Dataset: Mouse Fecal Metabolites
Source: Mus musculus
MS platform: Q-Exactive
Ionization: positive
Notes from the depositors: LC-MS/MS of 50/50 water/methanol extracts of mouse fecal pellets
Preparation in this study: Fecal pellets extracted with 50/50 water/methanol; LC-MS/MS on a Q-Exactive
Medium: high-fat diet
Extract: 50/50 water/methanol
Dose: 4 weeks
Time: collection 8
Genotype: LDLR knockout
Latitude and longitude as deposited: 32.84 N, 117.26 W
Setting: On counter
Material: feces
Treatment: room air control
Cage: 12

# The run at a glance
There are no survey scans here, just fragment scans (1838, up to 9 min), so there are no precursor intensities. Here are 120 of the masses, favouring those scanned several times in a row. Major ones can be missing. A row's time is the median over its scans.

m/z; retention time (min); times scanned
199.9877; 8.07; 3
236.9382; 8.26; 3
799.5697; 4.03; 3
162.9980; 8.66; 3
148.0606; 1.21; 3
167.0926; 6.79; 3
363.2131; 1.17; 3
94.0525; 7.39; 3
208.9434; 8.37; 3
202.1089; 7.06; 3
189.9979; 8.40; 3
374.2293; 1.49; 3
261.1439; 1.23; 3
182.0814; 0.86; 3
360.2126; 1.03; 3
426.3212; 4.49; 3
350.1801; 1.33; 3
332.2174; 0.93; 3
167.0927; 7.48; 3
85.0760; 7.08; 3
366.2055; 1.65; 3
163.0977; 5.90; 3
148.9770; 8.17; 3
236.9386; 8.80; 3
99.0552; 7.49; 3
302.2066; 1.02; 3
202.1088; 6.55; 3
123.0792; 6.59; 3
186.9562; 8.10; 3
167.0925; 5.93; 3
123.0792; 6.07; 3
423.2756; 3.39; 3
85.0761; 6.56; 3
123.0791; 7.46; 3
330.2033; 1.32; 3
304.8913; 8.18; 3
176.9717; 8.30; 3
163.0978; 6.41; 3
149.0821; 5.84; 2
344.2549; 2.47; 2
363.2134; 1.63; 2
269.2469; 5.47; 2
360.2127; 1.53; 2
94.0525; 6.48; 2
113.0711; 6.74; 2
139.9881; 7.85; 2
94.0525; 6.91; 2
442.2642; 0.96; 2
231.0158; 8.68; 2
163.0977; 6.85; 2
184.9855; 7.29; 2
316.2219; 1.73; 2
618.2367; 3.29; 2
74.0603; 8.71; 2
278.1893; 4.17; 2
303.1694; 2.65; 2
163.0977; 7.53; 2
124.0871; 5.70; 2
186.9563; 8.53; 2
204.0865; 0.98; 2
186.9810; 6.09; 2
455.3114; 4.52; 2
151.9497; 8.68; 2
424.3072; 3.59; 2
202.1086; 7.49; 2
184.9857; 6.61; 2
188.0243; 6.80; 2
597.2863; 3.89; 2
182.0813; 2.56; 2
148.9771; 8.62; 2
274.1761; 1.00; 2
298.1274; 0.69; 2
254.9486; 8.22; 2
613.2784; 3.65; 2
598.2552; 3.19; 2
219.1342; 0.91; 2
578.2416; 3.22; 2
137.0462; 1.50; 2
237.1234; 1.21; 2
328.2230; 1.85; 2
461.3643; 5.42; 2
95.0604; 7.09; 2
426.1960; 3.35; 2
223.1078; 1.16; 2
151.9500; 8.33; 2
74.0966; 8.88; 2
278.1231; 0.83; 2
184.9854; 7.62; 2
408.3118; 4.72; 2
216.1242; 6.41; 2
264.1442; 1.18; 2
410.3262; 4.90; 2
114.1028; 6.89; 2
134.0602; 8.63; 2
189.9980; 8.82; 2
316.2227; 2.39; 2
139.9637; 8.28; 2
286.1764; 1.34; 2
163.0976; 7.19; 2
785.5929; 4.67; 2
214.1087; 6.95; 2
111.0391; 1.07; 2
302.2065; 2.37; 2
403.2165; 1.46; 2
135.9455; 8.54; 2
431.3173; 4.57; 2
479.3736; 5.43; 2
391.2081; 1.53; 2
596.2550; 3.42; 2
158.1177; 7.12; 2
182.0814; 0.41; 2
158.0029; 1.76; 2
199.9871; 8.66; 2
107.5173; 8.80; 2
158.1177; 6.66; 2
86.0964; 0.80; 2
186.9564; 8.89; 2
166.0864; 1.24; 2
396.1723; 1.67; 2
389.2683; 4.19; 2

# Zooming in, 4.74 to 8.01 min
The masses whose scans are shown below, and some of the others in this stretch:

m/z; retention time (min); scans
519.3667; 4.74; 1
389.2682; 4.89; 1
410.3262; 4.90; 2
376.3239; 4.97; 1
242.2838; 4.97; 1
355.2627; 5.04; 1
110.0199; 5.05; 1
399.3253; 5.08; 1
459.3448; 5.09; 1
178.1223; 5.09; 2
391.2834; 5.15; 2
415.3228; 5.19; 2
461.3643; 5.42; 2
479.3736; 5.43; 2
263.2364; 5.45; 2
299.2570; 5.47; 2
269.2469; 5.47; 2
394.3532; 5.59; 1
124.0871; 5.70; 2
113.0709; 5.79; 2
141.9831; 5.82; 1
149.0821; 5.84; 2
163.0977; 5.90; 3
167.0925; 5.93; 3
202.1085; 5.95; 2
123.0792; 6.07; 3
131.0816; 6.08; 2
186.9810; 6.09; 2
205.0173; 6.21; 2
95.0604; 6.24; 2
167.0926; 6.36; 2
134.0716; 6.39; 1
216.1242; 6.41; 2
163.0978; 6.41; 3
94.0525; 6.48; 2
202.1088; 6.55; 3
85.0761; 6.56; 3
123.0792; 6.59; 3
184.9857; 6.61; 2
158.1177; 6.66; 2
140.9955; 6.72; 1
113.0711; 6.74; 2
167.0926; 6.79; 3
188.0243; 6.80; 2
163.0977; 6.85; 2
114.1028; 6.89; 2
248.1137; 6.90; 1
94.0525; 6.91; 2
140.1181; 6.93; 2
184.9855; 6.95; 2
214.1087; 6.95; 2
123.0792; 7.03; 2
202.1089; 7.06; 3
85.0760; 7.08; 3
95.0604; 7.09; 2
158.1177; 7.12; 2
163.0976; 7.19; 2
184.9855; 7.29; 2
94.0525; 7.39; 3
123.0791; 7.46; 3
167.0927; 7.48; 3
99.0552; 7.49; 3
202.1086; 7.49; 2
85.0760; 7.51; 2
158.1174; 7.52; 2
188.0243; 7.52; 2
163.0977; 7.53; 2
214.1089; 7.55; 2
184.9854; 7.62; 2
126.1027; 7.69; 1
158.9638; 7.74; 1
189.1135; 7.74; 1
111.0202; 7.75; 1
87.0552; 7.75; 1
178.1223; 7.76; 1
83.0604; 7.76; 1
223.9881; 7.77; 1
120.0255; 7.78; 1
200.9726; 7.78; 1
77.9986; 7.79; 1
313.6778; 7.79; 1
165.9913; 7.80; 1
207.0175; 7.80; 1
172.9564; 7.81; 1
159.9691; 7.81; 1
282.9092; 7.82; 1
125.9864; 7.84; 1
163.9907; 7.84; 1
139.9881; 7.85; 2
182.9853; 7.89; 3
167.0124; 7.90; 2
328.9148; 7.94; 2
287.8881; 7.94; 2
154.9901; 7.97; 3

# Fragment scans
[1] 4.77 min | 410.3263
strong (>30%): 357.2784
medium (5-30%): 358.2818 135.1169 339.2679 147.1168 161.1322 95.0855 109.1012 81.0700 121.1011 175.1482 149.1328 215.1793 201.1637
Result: C24H40O4, seen as [M+NH4]+. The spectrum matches Deoxycholic acid, CC(CCC(=O)O)C1CCC2C3CCC4CC(O)CCC4(C)C3CC(O)C12C (MSI level 2). Ambiguous: ChenoDeoxyCholic acid (CC(CCC(=O)O)C1CCC2C3C(O)CC4CC(O)CCC4(C)C3CCC12C) fits too. Compound class: Lipids and lipid-like molecules / Steroids and steroid derivatives.
Peak assignments: 81.0700: C6H9+; 95.0855: C7H11+; 109.1012: C8H13+; 121.1011: C9H13+; 135.1169: C10H15+; 147.1168: C11H15+; 149.1328: C11H17+; 161.1322: C12H17+; 175.1482: C13H19+; 201.1637: C15H21+; 215.1793: C16H23+; 339.2679: C24H35O+; 357.2784: C24H37O2+ (loss of 2 H2O + NH3)

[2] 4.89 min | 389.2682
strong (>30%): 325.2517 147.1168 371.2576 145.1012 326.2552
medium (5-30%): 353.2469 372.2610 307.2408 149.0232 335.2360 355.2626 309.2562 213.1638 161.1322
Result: Ion formula C24H37O4+; adduct and structure open. (p = 1.00). Likely class: Steroids and steroid derivatives.
Peak assignments: 145.1012: C11H13+; 147.1168: C11H15+; 149.0232: C8H5O3+; 161.1322: C12H17+; 213.1638: C16H21+; 307.2408: C23H31+; 309.2562: C23H33+ (loss of CH4O4); 325.2517: C23H33O+ (loss of CH2O2 + H2O); 335.2360: C24H31O+ (loss of 3 H2O); 353.2469: C24H33O2+ (loss of 2 H2O); 371.2576: C24H35O3+ (loss of H2O)

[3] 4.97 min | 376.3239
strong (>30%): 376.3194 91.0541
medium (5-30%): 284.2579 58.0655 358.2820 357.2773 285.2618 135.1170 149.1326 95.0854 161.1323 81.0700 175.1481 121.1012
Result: Ion C24H42NO2+, likely [M]+ of C24H42NO2; structure open. (p = 0.80).
Peak assignments: 58.0655: C3H8N+; 81.0700: C6H9+; 91.0541: C7H7+; 95.0854: C7H11+; 121.1012: C9H13+; 135.1170: C10H15+; 149.1326: C11H17+; 161.1323: C12H17+; 175.1481: C13H19+; 284.2579: C17H34NO2+ (loss of C7H8); 376.3194: C24H42NO2+ precursor

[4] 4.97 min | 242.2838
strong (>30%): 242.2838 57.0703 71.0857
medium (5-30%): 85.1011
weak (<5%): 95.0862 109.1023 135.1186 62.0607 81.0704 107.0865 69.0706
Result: Ion formula C16H36N+; adduct and structure open. (p = 1.00). Likely class: Organonitrogen compounds.
Peak assignments: 57.0703: C4H9+; 69.0706: C5H9+; 71.0857: C5H11+; 85.1011: C6H13+; 242.2838: C16H36N+ precursor

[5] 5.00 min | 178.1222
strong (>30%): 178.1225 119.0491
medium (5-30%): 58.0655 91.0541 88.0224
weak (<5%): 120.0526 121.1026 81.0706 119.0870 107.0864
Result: Ion formula C11H16NO+; adduct and structure open. (p = 1.00).
Peak assignments: 58.0655: C3H8N+; 81.0706: C6H9+ (loss of C5H7NO); 91.0541: C7H7+ (loss of C4H9NO); 107.0864: C8H11+ (loss of C3H5NO); 119.0491: C8H7O+ (loss of C3H9N); 178.1225: C11H16NO+ precursor
Possible structures for C11H16NO [M]+ (probability): (3-formylphenyl)methyl-trimethylazanium, C[N+](C)(C)Cc1cccc(C=O)c1 (28%); (2-formylphenyl)methyl-trimethylazanium, C[N+](C)(C)Cc1ccccc1C=O (27%); trimethyl(phenacyl)azanium, C[N+](C)(C)CC(=O)c1ccccc1 (16%); (4-formylphenyl)methyl-trimethylazanium, C[N+](C)(C)Cc1ccc(C=O)cc1 (4%); something else (25%)

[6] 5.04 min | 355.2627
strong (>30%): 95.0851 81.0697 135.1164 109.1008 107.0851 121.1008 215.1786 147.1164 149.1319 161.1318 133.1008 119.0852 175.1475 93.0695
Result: Ion formula C24H35O2+; adduct and structure open. (p = 1.00). Likely class: Steroids and steroid derivatives.
Peak assignments: 81.0697: C6H9+; 93.0695: C7H9+; 95.0851: C7H11+; 107.0851: C8H11+; 109.1008: C8H13+; 119.0852: C9H11+; 121.1008: C9H13+; 133.1008: C10H13+; 135.1164: C10H15+; 147.1164: C11H15+; 149.1319: C11H17+; 161.1318: C12H17+; 175.1475: C13H19+; 215.1786: C16H23+

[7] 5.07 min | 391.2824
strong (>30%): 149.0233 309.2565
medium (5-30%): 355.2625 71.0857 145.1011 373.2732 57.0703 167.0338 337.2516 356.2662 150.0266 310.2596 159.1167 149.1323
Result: Ion formula C24H39O4+; adduct and structure open. (p = 1.00). Likely class: Steroids and steroid derivatives.
Peak assignments: 57.0703: C4H9+; 71.0857: C5H11+; 145.1011: C11H13+; 149.0233: C8H5O3+; 149.1323: C11H17+; 159.1167: C12H15+; 167.0338: C8H7O4+; 309.2565: C23H33+; 337.2516: C24H33O+ (loss of 3 H2O); 355.2625: C24H35O2+ (loss of 2 H2O); 373.2732: C24H37O3+ (loss of H2O)

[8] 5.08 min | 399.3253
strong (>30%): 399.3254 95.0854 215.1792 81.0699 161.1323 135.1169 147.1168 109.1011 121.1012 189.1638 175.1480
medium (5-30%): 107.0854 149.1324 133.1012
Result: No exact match. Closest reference: ChenoDeoxyCholic acid, CC(CCC(=O)O)C1CCC2C3C(O)CC4CC(O)CCC4(C)C3CCC12C ([M+H-2H2O]+ 357.2788), shifted by +42.0470 (+C3H6). Ion formula C27H43O2+.
Peak assignments: 81.0699: C6H9+; 95.0854: C7H11+; 107.0854: C8H11+; 109.1011: C8H13+; 121.1012: C9H13+; 133.1012: C10H13+; 135.1169: C10H15+; 147.1168: C11H15+; 149.1324: C11H17+; 161.1323: C12H17+; 175.1480: C13H19+; 189.1638: C14H21+; 215.1792: C16H23+; 399.3254: C27H43O2+ precursor

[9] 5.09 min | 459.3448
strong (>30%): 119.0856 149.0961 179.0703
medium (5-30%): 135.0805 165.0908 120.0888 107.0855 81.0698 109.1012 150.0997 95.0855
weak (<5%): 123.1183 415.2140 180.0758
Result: Ion formula C29H47O4+; adduct and structure open. (p = 0.96). Likely class: Prenol lipids. A better scan would help confirm this.
Peak assignments: 81.0698: C6H9+; 95.0855: C7H11+; 107.0855: C8H11+; 109.1012: C8H13+; 119.0856: C9H11+; 135.0805: C9H11O+; 149.0961: C10H13O+; 165.0908: C10H13O2+; 179.0703: C10H11O3+

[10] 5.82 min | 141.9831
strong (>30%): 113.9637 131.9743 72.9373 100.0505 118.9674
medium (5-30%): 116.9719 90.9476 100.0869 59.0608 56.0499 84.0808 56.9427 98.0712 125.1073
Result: Unknown.

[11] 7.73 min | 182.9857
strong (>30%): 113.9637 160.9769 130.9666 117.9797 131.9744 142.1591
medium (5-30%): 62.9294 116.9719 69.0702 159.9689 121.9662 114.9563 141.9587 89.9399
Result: Likely inorganic or metal-containing ion. A better scan would help confirm this. (p = 0.78)

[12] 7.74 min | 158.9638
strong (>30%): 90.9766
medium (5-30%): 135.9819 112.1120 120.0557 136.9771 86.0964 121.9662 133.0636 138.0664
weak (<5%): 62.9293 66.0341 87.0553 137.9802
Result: Likely salt cluster ion. A better scan would help confirm this. (p = 0.92)

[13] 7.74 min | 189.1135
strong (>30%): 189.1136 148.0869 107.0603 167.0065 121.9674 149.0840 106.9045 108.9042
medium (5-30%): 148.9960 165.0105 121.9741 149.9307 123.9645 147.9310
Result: Best ion formula, uncertain: C10H13N4+. Some main peaks are unassigned, so the spectrum may be mixed.

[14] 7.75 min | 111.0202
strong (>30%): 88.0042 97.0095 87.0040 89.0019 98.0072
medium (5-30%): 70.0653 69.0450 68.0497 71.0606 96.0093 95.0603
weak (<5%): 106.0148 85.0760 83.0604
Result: Not annotated.

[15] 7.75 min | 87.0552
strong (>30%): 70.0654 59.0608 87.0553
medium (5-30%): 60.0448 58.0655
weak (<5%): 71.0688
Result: Ion C3H7N2O+, likely [M+H]+ of C3H6N2O; structure open.

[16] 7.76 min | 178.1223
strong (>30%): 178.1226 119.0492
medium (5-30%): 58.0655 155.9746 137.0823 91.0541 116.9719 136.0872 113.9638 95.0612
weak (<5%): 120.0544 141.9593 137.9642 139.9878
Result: Ion C11H16NO+, likely [M]+ of C11H16NO; structure open. (p = 0.81).
Peak assignments: 58.0655: C3H8N+; 91.0541: C7H7+ (loss of C4H9NO); 119.0492: C8H7O+ (loss of C3H9N); 136.0872: C9H12O+•; 178.1226: C11H16NO+ precursor
Possible structures for C11H16NO [M]+ (probability): trimethyl(phenacyl)azanium, C[N+](C)(C)CC(=O)c1ccccc1 (25%); (3-formylphenyl)methyl-trimethylazanium, C[N+](C)(C)Cc1cccc(C=O)c1 (4%); (2-formylphenyl)methyl-trimethylazanium, C[N+](C)(C)Cc1ccccc1C=O (3%); something else (68%)

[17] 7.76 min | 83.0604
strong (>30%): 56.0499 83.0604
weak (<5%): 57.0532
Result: Ion C4H7N2+, likely [M+H]+ of C4H6N2; structure open. (p = 0.95).
Peak assignments: 56.0499: C3H6N+ (loss of HCN); 83.0604: C4H7N2+ precursor
Possible structures for C4H6N2 [M+H]+ (probability): Fomepizole, Cc1cn[nH]c1 (39%); 4-methylimidazole, Cc1cnc[nH]1 (9%); something else (52%)

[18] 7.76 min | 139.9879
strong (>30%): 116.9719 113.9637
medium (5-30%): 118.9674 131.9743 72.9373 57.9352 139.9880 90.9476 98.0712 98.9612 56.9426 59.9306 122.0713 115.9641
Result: Likely inorganic or metal-containing ion. (p = 0.80)

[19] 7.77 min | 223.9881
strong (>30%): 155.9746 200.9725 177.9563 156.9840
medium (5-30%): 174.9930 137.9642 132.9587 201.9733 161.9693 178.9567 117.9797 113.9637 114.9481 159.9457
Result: Likely inorganic or metal-containing ion. (p = 0.80)

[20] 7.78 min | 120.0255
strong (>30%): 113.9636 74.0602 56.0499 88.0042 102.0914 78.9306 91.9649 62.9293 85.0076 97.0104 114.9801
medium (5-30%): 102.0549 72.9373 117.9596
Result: Likely inorganic or metal-containing ion. A better scan would help confirm this. (p = 0.78)

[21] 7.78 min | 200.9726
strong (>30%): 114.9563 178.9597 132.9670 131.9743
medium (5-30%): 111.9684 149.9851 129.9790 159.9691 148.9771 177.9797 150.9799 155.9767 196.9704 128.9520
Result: Likely inorganic or metal-containing ion. (p = 0.80)

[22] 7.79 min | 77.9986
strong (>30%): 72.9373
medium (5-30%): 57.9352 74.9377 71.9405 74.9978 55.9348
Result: Likely inorganic or metal-containing ion. (p = 0.80)

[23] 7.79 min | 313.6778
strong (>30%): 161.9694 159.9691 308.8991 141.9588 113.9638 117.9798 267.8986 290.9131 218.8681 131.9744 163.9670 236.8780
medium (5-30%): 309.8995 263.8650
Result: Likely inorganic or metal-containing ion. (p = 0.80)

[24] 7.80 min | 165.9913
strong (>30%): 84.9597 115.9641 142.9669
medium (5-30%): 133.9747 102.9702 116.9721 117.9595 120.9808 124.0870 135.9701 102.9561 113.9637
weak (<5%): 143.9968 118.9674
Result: Likely inorganic or metal-containing ion. (p = 0.80)

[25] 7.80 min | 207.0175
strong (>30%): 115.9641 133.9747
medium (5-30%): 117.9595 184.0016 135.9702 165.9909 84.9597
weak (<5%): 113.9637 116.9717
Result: Likely inorganic or metal-containing ion. (p = 0.80)

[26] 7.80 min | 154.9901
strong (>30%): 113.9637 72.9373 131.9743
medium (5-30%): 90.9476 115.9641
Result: Likely inorganic or metal-containing ion. (p = 0.80)

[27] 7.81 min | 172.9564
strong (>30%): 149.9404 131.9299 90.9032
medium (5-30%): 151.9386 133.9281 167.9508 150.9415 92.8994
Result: Likely inorganic or metal-containing ion. (p = 0.80)

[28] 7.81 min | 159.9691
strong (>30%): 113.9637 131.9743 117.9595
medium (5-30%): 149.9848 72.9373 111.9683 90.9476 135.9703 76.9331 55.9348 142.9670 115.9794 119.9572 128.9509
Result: Likely inorganic or metal-containing ion. (p = 0.80)

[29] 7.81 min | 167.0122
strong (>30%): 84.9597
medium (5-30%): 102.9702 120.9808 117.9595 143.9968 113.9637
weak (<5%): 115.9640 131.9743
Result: Likely inorganic or metal-containing ion. (p = 0.80)

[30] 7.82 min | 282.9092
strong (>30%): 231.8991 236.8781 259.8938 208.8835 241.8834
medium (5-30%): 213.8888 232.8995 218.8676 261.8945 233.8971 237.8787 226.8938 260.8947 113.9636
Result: Likely inorganic or metal-containing ion. (p = 0.80)

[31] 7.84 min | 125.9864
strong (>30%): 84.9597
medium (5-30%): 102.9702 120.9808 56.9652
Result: Likely calcium adduct ion: CaC3H4NO2+. (p = 0.65)

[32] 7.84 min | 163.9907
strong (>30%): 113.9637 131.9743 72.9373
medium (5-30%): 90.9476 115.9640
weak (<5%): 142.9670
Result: Likely inorganic or metal-containing ion. (p = 0.80)

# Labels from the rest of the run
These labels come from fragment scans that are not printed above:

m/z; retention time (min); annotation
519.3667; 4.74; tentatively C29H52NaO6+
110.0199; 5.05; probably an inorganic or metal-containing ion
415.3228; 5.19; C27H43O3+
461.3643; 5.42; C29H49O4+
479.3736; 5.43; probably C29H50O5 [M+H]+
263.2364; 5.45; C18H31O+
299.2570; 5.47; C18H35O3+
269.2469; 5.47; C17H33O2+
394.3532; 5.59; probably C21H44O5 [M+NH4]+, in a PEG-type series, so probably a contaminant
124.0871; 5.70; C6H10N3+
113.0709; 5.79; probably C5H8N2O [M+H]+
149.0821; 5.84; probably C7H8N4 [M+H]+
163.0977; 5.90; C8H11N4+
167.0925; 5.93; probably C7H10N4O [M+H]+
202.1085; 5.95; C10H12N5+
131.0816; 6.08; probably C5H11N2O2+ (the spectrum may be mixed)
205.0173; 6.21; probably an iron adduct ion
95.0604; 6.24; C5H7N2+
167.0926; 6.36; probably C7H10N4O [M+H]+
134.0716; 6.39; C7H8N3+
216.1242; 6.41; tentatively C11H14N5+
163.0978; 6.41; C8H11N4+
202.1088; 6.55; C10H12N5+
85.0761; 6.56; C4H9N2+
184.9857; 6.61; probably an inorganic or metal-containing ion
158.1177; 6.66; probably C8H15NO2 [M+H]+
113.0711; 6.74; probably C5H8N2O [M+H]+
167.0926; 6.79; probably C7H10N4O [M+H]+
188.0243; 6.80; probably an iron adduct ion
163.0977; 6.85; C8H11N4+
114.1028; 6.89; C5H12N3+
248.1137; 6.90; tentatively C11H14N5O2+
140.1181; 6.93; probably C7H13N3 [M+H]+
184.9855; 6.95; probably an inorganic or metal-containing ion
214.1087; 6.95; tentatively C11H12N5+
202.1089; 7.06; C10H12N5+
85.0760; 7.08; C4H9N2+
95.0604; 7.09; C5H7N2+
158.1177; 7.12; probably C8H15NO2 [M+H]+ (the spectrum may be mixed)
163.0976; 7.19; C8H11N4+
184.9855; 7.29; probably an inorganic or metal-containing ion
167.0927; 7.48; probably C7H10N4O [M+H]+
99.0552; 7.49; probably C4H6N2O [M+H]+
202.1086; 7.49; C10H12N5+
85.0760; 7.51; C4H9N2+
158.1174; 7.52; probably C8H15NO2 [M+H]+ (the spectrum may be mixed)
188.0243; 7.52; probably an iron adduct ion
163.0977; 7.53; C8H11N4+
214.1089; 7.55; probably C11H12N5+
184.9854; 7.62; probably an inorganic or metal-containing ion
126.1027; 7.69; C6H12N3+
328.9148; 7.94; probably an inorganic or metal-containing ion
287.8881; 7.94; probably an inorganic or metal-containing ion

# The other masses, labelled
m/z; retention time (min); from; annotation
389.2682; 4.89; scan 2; C24H37O4+
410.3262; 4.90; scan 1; putatively Deoxycholic acid or an isomer, C24H40O4 [M+NH4]+
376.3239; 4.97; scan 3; probably C24H42NO2 [M]+
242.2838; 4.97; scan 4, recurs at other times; C16H36N+ (perhaps background, or a peak's tail)
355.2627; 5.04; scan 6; C24H35O2+
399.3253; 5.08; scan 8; C27H43O2+
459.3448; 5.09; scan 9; probably C29H47O4+
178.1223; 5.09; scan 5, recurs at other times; C11H16NO+ (perhaps background, or a peak's tail)
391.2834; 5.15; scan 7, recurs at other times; C24H39O4+ (perhaps background, or a peak's tail)
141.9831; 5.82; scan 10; no label
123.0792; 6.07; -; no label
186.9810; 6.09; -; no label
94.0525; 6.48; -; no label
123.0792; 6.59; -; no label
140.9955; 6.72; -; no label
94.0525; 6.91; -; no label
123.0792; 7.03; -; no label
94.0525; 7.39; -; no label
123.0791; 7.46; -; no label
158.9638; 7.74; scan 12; probably a salt cluster ion
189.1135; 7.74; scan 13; tentatively C10H13N4+ (the spectrum may be mixed)
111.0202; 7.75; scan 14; no label
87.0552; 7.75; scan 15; probably C3H6N2O [M+H]+
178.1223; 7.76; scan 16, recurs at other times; probably C11H16NO [M]+ (perhaps background, or a peak's tail)
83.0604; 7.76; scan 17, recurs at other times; probably C4H6N2 [M+H]+ (perhaps background, or a peak's tail)
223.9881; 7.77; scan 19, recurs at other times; probably an inorganic or metal-containing ion (perhaps background, or a peak's tail)
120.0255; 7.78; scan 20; probably an inorganic or metal-containing ion
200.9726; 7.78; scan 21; probably an inorganic or metal-containing ion
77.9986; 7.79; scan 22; probably an inorganic or metal-containing ion
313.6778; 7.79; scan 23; probably an inorganic or metal-containing ion
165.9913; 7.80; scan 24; probably an inorganic or metal-containing ion
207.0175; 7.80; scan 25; probably an inorganic or metal-containing ion
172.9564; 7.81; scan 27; probably an inorganic or metal-containing ion
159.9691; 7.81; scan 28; probably an inorganic or metal-containing ion
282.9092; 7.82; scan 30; probably an inorganic or metal-containing ion
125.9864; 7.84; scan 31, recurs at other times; probably a calcium adduct ion (perhaps background, or a peak's tail)
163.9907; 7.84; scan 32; probably an inorganic or metal-containing ion
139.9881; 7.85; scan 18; probably an inorganic or metal-containing ion
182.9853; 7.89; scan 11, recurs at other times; probably an inorganic or metal-containing ion (perhaps background, or a peak's tail)
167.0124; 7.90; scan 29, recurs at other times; probably an inorganic or metal-containing ion (perhaps background, or a peak's tail)
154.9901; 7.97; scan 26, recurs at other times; probably an inorganic or metal-containing ion (perhaps background, or a peak's tail)